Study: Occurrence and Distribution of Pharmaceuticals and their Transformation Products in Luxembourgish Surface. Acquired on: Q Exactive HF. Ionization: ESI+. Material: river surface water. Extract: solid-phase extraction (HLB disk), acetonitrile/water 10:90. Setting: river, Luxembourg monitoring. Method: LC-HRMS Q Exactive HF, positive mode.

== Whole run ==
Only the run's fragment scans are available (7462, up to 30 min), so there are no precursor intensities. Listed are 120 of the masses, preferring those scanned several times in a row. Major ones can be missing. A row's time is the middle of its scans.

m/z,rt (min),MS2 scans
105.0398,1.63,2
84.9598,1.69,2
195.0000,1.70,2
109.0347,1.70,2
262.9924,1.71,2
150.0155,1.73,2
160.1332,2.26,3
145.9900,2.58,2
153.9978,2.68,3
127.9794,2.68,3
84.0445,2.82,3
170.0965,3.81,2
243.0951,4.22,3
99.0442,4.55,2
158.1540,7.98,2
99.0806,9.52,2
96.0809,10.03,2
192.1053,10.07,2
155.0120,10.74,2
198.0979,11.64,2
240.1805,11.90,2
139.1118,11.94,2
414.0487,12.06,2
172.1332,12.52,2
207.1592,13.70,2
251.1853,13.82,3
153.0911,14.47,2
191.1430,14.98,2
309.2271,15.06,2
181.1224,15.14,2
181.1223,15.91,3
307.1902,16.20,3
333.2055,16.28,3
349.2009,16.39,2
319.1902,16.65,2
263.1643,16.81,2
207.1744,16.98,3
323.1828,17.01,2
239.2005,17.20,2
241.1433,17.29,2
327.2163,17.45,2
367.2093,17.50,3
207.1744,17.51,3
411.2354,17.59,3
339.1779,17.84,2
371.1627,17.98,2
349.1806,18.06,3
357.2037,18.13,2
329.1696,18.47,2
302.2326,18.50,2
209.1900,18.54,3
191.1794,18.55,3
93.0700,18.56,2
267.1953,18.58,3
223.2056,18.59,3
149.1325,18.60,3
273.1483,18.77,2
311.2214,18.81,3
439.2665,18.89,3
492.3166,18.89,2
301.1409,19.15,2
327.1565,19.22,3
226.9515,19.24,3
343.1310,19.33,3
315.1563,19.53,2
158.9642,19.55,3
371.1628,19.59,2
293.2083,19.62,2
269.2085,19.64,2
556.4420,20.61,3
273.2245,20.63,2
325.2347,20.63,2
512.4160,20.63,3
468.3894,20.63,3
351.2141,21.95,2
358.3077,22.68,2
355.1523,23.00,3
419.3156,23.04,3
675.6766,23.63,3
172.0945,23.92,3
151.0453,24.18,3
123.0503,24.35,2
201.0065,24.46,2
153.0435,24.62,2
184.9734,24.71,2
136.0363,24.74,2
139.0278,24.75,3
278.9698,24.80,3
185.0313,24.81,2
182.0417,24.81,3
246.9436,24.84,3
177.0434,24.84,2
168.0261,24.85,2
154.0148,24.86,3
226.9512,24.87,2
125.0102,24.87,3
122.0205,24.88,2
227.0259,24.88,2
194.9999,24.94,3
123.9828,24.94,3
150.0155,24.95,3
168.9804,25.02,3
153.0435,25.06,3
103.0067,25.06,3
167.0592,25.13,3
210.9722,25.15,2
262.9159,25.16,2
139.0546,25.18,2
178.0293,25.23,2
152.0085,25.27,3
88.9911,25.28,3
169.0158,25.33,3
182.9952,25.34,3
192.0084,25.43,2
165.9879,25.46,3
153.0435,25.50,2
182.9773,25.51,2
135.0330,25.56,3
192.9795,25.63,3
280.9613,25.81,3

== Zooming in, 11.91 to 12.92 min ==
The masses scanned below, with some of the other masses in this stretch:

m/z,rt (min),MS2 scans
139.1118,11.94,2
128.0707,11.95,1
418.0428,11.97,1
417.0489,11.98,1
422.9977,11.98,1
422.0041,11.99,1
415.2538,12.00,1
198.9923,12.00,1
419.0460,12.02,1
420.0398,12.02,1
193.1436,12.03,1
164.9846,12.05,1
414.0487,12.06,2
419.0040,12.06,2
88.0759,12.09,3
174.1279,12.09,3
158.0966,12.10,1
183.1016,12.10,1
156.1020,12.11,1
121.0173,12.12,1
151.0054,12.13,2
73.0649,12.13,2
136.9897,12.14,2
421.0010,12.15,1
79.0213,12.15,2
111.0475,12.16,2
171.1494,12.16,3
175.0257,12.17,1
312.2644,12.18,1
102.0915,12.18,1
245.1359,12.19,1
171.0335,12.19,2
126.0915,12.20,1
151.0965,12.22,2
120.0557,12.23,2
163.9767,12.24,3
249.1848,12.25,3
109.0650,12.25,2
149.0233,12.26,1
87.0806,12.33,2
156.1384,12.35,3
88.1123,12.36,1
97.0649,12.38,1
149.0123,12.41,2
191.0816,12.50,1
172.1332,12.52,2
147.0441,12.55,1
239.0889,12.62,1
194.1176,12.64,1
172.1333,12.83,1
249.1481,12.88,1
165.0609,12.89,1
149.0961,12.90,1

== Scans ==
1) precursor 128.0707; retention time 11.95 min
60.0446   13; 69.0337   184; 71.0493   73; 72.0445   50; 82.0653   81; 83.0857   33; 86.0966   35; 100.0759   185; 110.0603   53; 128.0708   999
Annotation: Level 3: related to the [M+H-H2O]+ ion of 5-aminolevulinic acid, NCC(=O)CCC(=O)O, with +CH2 (+14.0157 Da). Ion formula C6H10NO2+. Most simply one more CH2 (methylated form or homolog), position undetermined. Treat the relationship as a lead only.
Peaks: 60.0446 C2H6NO+ (loss of C4H4O); 69.0337 C4H5O+ (loss of C2H5NO); 72.0445 C3H6NO+ (loss of C3H4O); 82.0653 C5H8N+ (loss of CH2O2); 100.0759 C5H10NO+ (loss of CO); 110.0603 C6H8NO+ (loss of H2O); 128.0708 C6H10NO2+ (precursor)

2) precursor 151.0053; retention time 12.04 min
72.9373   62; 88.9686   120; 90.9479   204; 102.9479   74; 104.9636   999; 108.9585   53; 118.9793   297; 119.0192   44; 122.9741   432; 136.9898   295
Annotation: Reads as inorganic or metal-containing ion. (p = 0.80)

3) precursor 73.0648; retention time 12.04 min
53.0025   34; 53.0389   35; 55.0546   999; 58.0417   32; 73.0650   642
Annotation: Ion C4H9O+, likely [M+H]+ of C4H8O; structure open. (p = 0.95). Likely class: Organooxygen compounds.
Structure candidates for C4H8O [M+H]+, most likely first: Butanone, CCC(C)=O 47%; 2-methylpropanal, CC(C)C=O 11%; not listed 42%
Peaks: 55.0546 C4H7+ (loss of H2O); 73.0650 C4H9O+ (precursor)

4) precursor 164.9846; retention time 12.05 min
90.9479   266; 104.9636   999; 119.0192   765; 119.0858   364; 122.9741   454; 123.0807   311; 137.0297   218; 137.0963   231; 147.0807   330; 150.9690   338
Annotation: Probably not a sample metabolite as such: iron adduct ion, FeC3H9O4+. A better scan would help confirm this. (p = 0.95)

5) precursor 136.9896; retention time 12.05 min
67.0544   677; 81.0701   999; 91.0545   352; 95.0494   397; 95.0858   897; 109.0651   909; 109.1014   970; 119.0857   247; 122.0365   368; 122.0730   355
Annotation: Probably not a sample metabolite as such: iron adduct ion, FeC2H9O3+. A better scan would help confirm this. (p = 0.95)

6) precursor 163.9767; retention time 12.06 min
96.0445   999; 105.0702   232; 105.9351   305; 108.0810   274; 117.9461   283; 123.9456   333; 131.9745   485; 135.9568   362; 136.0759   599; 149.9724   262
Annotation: Probably not a sample metabolite as such: iron adduct ion, FeC3H8O4+. (p = 0.96)

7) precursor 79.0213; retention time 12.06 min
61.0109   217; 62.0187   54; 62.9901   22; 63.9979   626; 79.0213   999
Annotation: [M+H]+ of C2H6OS: Dimethyl sulfoxide, C[S+](C)[O-]. (p = 0.90).
Structure candidates for C2H6OS [M+H]+, most likely first: Dimethyl sulfoxide, C[S+](C)[O-] 90%; not listed 10%
Peaks: 61.0109 C2H5S+ (loss of H2O); 79.0213 C2H7OS+ (precursor)

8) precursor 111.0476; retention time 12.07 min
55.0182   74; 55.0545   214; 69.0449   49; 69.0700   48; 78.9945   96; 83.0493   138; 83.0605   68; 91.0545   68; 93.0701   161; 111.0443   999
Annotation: No confident match or formula.

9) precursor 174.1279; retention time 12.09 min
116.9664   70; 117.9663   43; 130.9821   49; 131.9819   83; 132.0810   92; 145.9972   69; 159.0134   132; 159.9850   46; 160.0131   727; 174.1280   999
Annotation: Tentative composition C12H16N+. This spectrum alone may not be enough to confirm it.

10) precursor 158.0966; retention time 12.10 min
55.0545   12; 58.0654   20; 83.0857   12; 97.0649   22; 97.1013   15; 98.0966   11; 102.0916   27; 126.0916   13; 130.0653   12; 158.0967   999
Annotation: The ion is C11H12N+. A better scan would help confirm this.

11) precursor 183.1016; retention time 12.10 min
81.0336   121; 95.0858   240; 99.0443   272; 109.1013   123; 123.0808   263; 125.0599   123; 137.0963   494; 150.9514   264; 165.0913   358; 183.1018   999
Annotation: Neutral losses: H2O to 165.0913, CH2O2 to 137.0963, C2H4O2 to 123.0808, C2H2O3 to 109.1013. Candidate ion formulas, none certain: C10H15O3+ 0.88. Top candidate: [M+H]+ of C10H14O3. If C10H15O3+: peaks explained: 165.0913 C10H13O2+, 137.0963 C9H13O+, 125.0599 C7H9O2+, 123.0808 C8H11O+, 109.1013 C8H13+, 99.0443 C5H7O2+, 95.0858 C7H11+, 81.0336 C5H5O+. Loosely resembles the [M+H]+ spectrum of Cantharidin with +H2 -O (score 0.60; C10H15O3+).

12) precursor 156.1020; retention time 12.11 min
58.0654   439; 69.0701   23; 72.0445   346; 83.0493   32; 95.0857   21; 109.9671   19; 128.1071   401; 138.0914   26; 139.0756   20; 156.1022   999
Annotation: The ion is C8H14NO2+. (p = 1.00).
Structure candidates for C8H13NO2 [M+H]+, most likely first: Bemegride, CCC1(C)CC(=O)NC(=O)C1 13%; not listed 87%
Peaks: 58.0654 C3H8N+ (loss of C5H6O2); 69.0701 C5H9+ (loss of C3H5NO2); 72.0445 C3H6NO+ (loss of C5H8O); 83.0493 C5H7O+ (loss of C3H7NO); 95.0857 C7H11+ (loss of CH3NO2); 128.1071 C7H14NO+ (loss of CO); 138.0914 C8H12NO+ (loss of H2O); 139.0756 C8H11O2+ (loss of NH3); 156.1022 C8H14NO2+ (precursor)

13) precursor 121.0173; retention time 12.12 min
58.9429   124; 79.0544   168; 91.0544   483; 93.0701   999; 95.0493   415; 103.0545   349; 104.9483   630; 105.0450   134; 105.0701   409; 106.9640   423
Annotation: No annotation.

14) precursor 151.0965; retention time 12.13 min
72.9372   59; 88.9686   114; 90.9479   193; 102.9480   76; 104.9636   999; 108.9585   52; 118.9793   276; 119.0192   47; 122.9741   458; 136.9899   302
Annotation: Ion C6H15O4+, likely [M+H]+ of C6H14O4; structure open. Much of the strong signal is not assigned to this ion.

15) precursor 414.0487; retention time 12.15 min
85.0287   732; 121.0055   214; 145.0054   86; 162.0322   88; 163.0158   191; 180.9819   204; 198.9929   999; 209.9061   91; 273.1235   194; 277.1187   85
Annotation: Formula C12H19Cl3O8, ion [M+NH4]+. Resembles Sucralose (OCC1OC(OC2(CCl)OC(CCl)C(O)C2O)C(O)C(O)C1Cl) but not peak for peak; possibly an isomer.
Peaks: 85.0287 C4H5O2+; 121.0055 C4H6ClO2+; 145.0054 C6H6ClO2+; 162.0322 C6H9ClNO2+; 163.0158 C6H8ClO3+; 180.9819 C6H7Cl2O2+; 198.9929 C6H9Cl2O3+

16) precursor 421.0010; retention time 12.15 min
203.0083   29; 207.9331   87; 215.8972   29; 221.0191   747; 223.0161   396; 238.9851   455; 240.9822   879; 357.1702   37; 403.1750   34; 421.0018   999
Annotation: Tentatively Sucralose, OCC1OC(OC2(CCl)OC(CCl)C(O)C2O)C(O)C(O)C1Cl or a related isomer (C12H19Cl3O8, [M+Na]+). The selected precursor is its M+2 isotope peak. (p = 0.64)

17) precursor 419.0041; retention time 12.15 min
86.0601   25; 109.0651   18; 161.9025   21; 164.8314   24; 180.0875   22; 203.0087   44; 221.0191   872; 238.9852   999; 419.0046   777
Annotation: Appears at about the same time as scan 15, and the two masses fit one molecule, C12H19Cl3O8, as [M+NH4]+ there and [M+Na]+ here. Sucralose, OCC1OC(OC2(CCl)OC(CCl)C(O)C2O)C(O)C(O)C1Cl or a close isomer (C12H19Cl3O8, [M+Na]+). (p = 0.96).
Structure candidates for C12H19Cl3O8 [M+Na]+, most likely first: Sucralose, OCC1OC(OC2(CCl)OC(CCl)C(O)C2O)C(O)C(O)C1Cl 50%; not listed 50%
Peaks: 203.0087 C6H9ClNaO4+; 221.0191 C6H11ClNaO5+ (loss of C6H8Cl2O3); 238.9852 C6H10Cl2NaO4+ (loss of C6H9ClO4); 419.0046 C12H19Cl3NaO8+ (precursor)

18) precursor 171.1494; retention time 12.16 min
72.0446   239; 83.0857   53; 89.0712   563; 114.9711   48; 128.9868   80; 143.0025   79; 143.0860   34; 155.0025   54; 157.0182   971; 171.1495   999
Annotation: Tentative composition C9H19N2O+.

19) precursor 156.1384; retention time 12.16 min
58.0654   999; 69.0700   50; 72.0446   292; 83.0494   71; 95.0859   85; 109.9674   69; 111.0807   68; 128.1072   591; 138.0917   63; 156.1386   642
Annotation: The ion is C9H18NO+. (p = 1.00).
Peaks: 58.0654 C3H8N+ (loss of C6H10O); 69.0700 C5H9+ (loss of C4H9NO); 72.0446 C3H6NO+ (loss of C6H12); 83.0494 C5H7O+ (loss of C4H11N); 95.0859 C7H11+ (loss of C2H7NO); 111.0807 C7H11O+ (loss of C2H7N); 128.1072 C7H14NO+ (loss of C2H4); 156.1386 C9H18NO+ (precursor)

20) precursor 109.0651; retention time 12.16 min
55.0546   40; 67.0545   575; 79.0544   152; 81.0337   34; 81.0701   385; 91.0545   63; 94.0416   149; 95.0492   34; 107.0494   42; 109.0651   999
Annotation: The ion is C7H9O+. (p = 1.00).
Peaks: 55.0546 C4H7+ (loss of C3H2O); 67.0545 C5H7+ (loss of C2H2O); 79.0544 C6H7+ (loss of CH2O); 81.0337 C5H5O+ (loss of C2H4); 81.0701 C6H9+ (loss of CO); 91.0545 C7H7+ (loss of H2O); 94.0416 C6H6O+•; 95.0492 C6H7O+ (loss of CH2); 109.0651 C7H9O+ (precursor)

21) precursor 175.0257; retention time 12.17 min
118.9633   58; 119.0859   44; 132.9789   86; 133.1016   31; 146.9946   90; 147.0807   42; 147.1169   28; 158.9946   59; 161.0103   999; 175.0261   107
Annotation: Probably not a sample metabolite as such: calcium adduct ion, CaC3H12O4Na+. (p = 0.62)

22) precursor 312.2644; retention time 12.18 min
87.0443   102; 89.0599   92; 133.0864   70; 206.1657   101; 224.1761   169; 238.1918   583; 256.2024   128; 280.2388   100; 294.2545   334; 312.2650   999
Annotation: Tentative composition C17H34N3O2+. (p = 0.66).
Peaks: 87.0443 C4H7O2+; 224.1761 C12H22N3O+ (loss of C5H12O); 238.1918 C13H24N3O+ (loss of C4H10O); 256.2024 C13H26N3O2+ (loss of C4H8); 280.2388 C16H30N3O+ (loss of CH4O); 294.2545 C17H32N3O+ (loss of H2O); 312.2650 C17H34N3O2+ (precursor)

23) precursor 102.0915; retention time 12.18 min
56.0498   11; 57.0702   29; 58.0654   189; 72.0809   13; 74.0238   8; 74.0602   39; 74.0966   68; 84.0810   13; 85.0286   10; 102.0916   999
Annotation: The ion is C5H12NO+. (p = 1.00).
Peaks: 56.0498 C3H6N+ (loss of C2H6O); 57.0702 C4H9+ (loss of CH3NO); 58.0654 C3H8N+ (loss of C2H4O); 72.0809 C4H10N+ (loss of CH2O); 74.0602 C3H8NO+ (loss of C2H4); 74.0966 C4H12N+ (loss of CO); 84.0810 C5H10N+ (loss of H2O); 102.0916 C5H12NO+ (precursor)

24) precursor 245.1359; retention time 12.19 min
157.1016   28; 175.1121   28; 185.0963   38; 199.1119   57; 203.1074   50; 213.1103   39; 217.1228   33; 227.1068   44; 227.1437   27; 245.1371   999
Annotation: The ion is C10H22NaO5+. This ion alone may not settle the call.

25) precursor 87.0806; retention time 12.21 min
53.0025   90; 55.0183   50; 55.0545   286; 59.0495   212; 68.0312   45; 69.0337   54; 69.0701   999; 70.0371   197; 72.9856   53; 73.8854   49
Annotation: Ion C5H11O+, likely [M+H]+ of C5H10O; structure open. (p = 0.85).
Structure candidates for C5H10O [M+H]+, most likely first: Pentanal, CCCCC=O 31%; Cyclopentanol, OC1CCCC1 6%; 1-Penten-3-ol, C=CC(O)CC 5%; Tetrahydropyran, C1CCOCC1 5%; not listed 53%
Peaks: 55.0545 C4H7+ (loss of CH4O); 59.0495 C3H7O+ (loss of C2H4); 69.0701 C5H9+ (loss of H2O)

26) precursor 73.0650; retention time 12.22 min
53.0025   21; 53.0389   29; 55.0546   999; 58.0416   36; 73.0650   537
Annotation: Ion C4H9O+, likely [M+H]+ of C4H8O; structure open. (p = 0.95). Likely class: Organooxygen compounds.
Structure candidates for C4H8O [M+H]+, most likely first: Butanone, CCC(C)=O 47%; 2-methylpropanal, CC(C)C=O 11%; not listed 42%
Peaks: 55.0546 C4H7+ (loss of H2O); 73.0650 C4H9O+ (precursor)

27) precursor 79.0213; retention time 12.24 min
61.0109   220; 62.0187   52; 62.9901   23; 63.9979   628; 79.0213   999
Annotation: [M+H]+ of C2H6OS: Dimethyl sulfoxide, C[S+](C)[O-]. (p = 0.90).
Structure candidates for C2H6OS [M+H]+, most likely first: Dimethyl sulfoxide, C[S+](C)[O-] 90%; not listed 10%
Peaks: 61.0109 C2H5S+ (loss of H2O); 79.0213 C2H7OS+ (precursor)

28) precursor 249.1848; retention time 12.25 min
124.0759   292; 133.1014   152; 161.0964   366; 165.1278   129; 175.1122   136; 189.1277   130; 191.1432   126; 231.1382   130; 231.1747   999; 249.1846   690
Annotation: Ion C16H25O2+, likely [M+H]+ of C16H24O2; structure open. (p = 0.84).
Peaks: 133.1014 C10H13+ (loss of C6H12O2); 161.0964 C11H13O+ (loss of C5H12O); 165.1278 C11H17O+ (loss of C5H8O); 175.1122 C12H15O+ (loss of C4H10O); 189.1277 C13H17O+ (loss of C3H8O); 191.1432 C13H19O+ (loss of C3H6O); 231.1747 C16H23O+ (loss of H2O); 249.1846 C16H25O2+ (precursor)

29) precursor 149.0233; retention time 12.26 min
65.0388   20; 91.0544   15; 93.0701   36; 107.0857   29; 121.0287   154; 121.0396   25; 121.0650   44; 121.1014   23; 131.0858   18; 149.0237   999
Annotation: The ion is C8H5O3+.

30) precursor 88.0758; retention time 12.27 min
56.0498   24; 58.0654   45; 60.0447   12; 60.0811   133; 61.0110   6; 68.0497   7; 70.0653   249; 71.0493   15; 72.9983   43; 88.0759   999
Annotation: Ion C4H10NO+, likely [M+H]+ of C4H9NO; structure open. (p = 0.79).
Structure candidates for C4H9NO [M+H]+, most likely first: 2-methylazetidin-2-ol, CC1(O)CCN1 4%; 3-aminobut-3-en-2-ol, C=C(N)C(C)O 4%; 1-imino-2-methylpropan-2-ol, CC(C)(O)C=N 3%; not listed 89%
Peaks: 56.0498 C3H6N+ (loss of CH4O); 58.0654 C3H8N+ (loss of CH2O); 60.0447 C2H6NO+ (loss of C2H4); 60.0811 C3H10N+ (loss of CO); 70.0653 C4H8N+ (loss of H2O); 71.0493 C4H7O+ (loss of NH3); 88.0759 C4H10NO+ (precursor)

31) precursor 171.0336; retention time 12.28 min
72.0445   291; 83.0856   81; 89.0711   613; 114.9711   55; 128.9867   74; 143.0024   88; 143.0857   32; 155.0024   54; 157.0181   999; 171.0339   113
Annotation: Probably not a sample metabolite as such: calcium adduct ion, CaC7H10NNa+. (p = 0.72)

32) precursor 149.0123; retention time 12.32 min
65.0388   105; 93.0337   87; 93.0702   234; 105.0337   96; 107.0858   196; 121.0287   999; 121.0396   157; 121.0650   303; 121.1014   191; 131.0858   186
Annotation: No confident match or formula.

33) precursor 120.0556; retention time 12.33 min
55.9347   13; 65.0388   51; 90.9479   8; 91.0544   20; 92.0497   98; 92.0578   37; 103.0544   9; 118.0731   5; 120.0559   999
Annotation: The ion is C6H6N3+.

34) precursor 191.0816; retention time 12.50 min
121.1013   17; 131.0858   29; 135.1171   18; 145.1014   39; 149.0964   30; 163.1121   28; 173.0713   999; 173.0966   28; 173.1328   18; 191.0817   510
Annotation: Ion C10H11N2O2+, likely [M+H]+ of C10H10N2O2; structure open. (p = 0.92).
Structure candidates for C10H10N2O2 [M+H]+, most likely first: 2-[(1S)-1-hydroxyethyl]-1H-quinazolin-4-one, CC(O)c1nc(O)c2ccccc2n1 12%; O=c1[nH]c2cccc3c2n1CCC3O 6%; 2-hydroxy-2,3-dihydro-1H-pyrazolo[1,2-a]indazol-5-one, O=c1c2ccccc2n2n1CC(O)C2 4%; not listed 78%
Peaks: 173.0713 C10H9N2O+ (loss of H2O); 191.0817 C10H11N2O2+ (precursor)

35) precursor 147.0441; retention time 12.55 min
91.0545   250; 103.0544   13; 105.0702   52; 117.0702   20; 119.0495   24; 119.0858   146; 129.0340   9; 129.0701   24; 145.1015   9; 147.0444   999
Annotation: The ion is C9H7O2+. (p = 1.00).
Peaks: 91.0545 C7H7+ (loss of C2O2); 103.0544 C8H7+ (loss of CO2); 119.0495 C8H7O+ (loss of CO); 147.0444 C9H7O2+ (precursor)

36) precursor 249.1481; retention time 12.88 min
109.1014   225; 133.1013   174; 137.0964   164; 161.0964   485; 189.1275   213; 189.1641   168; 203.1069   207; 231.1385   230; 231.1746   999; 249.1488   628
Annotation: Ion C15H21O3+, likely [M+H]+ of C15H20O3; structure open. (p = 0.92).
Peaks: 109.1014 C8H13+ (loss of C7H8O3); 133.1013 C10H13+ (loss of C5H8O3); 137.0964 C9H13O+ (loss of C6H8O2); 161.0964 C11H13O+ (loss of C4H8O2); 189.1275 C13H17O+ (loss of C2H4O2); 203.1069 C13H15O2+ (loss of C2H6O); 231.1385 C15H19O2+ (loss of H2O); 249.1488 C15H21O3+ (precursor)

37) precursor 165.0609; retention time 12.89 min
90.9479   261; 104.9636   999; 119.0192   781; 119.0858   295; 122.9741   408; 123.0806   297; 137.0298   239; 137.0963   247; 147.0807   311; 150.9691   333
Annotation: Probably not a sample metabolite as such: magnesium adduct ion, MgC4H13O5+. (p = 0.79)

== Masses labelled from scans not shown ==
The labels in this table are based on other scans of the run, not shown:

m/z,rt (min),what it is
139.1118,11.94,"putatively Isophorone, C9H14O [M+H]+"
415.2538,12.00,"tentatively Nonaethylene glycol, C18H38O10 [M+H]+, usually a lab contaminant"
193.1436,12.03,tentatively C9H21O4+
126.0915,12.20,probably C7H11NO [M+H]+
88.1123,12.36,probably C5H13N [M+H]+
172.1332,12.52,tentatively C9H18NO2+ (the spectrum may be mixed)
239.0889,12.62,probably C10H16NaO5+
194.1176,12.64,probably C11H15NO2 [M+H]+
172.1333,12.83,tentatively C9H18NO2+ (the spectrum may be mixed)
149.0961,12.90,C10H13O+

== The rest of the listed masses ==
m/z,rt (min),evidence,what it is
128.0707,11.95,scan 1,C6H10NO2+
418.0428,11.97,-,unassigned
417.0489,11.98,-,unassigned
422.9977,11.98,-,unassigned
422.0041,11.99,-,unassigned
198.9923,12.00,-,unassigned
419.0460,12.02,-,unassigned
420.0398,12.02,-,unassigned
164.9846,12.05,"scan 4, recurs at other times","probably an iron adduct ion (perhaps background, or a peak's tail)"
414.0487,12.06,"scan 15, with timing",probably [M+NH4]+ of the molecule that gives 419.0040 (Sucralose or an isomer)
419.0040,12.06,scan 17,"Sucralose or an isomer, C12H19Cl3O8 [M+Na]+"
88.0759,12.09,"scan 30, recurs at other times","probably C4H9NO [M+H]+ (perhaps background, or a peak's tail)"
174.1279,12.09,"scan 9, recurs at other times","tentatively C12H16N+ (perhaps background, or a peak's tail)"
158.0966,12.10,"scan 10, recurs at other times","probably C11H12N+ (perhaps background, or a peak's tail)"
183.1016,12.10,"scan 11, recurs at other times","unassigned (perhaps background, or a peak's tail)"
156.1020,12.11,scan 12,C8H14NO2+
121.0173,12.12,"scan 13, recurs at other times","unassigned (perhaps background, or a peak's tail)"
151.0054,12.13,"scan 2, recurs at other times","probably an inorganic or metal-containing ion (perhaps background, or a peak's tail)"
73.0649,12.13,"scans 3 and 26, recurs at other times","probably C4H8O [M+H]+ (perhaps background, or a peak's tail)"
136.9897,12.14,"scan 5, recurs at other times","probably an iron adduct ion (perhaps background, or a peak's tail)"
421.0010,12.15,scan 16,perhaps an isotope peak of C12H19Cl3NaO8+
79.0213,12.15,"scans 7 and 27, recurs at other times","Dimethyl sulfoxide, C2H6OS [M+H]+, usually a lab contaminant (perhaps background, or a peak's tail)"
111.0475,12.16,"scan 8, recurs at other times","unassigned (perhaps background, or a peak's tail)"
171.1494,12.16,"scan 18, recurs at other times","tentatively C9H19N2O+ (perhaps background, or a peak's tail)"
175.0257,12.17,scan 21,probably a calcium adduct ion
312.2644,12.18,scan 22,tentatively C17H34N3O2+
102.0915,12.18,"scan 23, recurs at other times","C5H12NO+ (perhaps background, or a peak's tail)"
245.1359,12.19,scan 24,probably C10H22NaO5+
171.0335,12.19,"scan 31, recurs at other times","probably a calcium adduct ion (perhaps background, or a peak's tail)"
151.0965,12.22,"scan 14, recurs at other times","probably C6H14O4 [M+H]+ (the spectrum may be mixed) (perhaps background, or a peak's tail)"
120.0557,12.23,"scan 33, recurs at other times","probably C6H6N3+ (perhaps background, or a peak's tail)"
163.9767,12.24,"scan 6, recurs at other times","probably an iron adduct ion (perhaps background, or a peak's tail)"
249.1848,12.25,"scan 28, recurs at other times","probably C16H24O2 [M+H]+ (perhaps background, or a peak's tail)"
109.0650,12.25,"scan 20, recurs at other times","C7H9O+ (perhaps background, or a peak's tail)"
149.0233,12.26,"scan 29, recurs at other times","probably C8H5O3+ (perhaps background, or a peak's tail)"
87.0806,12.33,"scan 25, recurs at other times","probably C5H10O [M+H]+ (perhaps background, or a peak's tail)"
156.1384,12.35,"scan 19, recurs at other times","C9H18NO+ (perhaps background, or a peak's tail)"
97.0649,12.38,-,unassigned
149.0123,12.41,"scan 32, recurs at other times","unassigned (perhaps background, or a peak's tail)"
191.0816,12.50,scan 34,probably C10H10N2O2 [M+H]+
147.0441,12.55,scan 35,C9H7O2+
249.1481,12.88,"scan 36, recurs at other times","probably C15H20O3 [M+H]+ (perhaps background, or a peak's tail)"
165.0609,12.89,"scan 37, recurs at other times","probably a magnesium adduct ion (perhaps background, or a peak's tail)"

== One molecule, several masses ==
- At 12.06 min, 2 masses probably come from one molecule, Sucralose or an isomer (C12H19Cl3O8): 419.0040 [M+Na]+ and 414.0487 [M+NH4]+.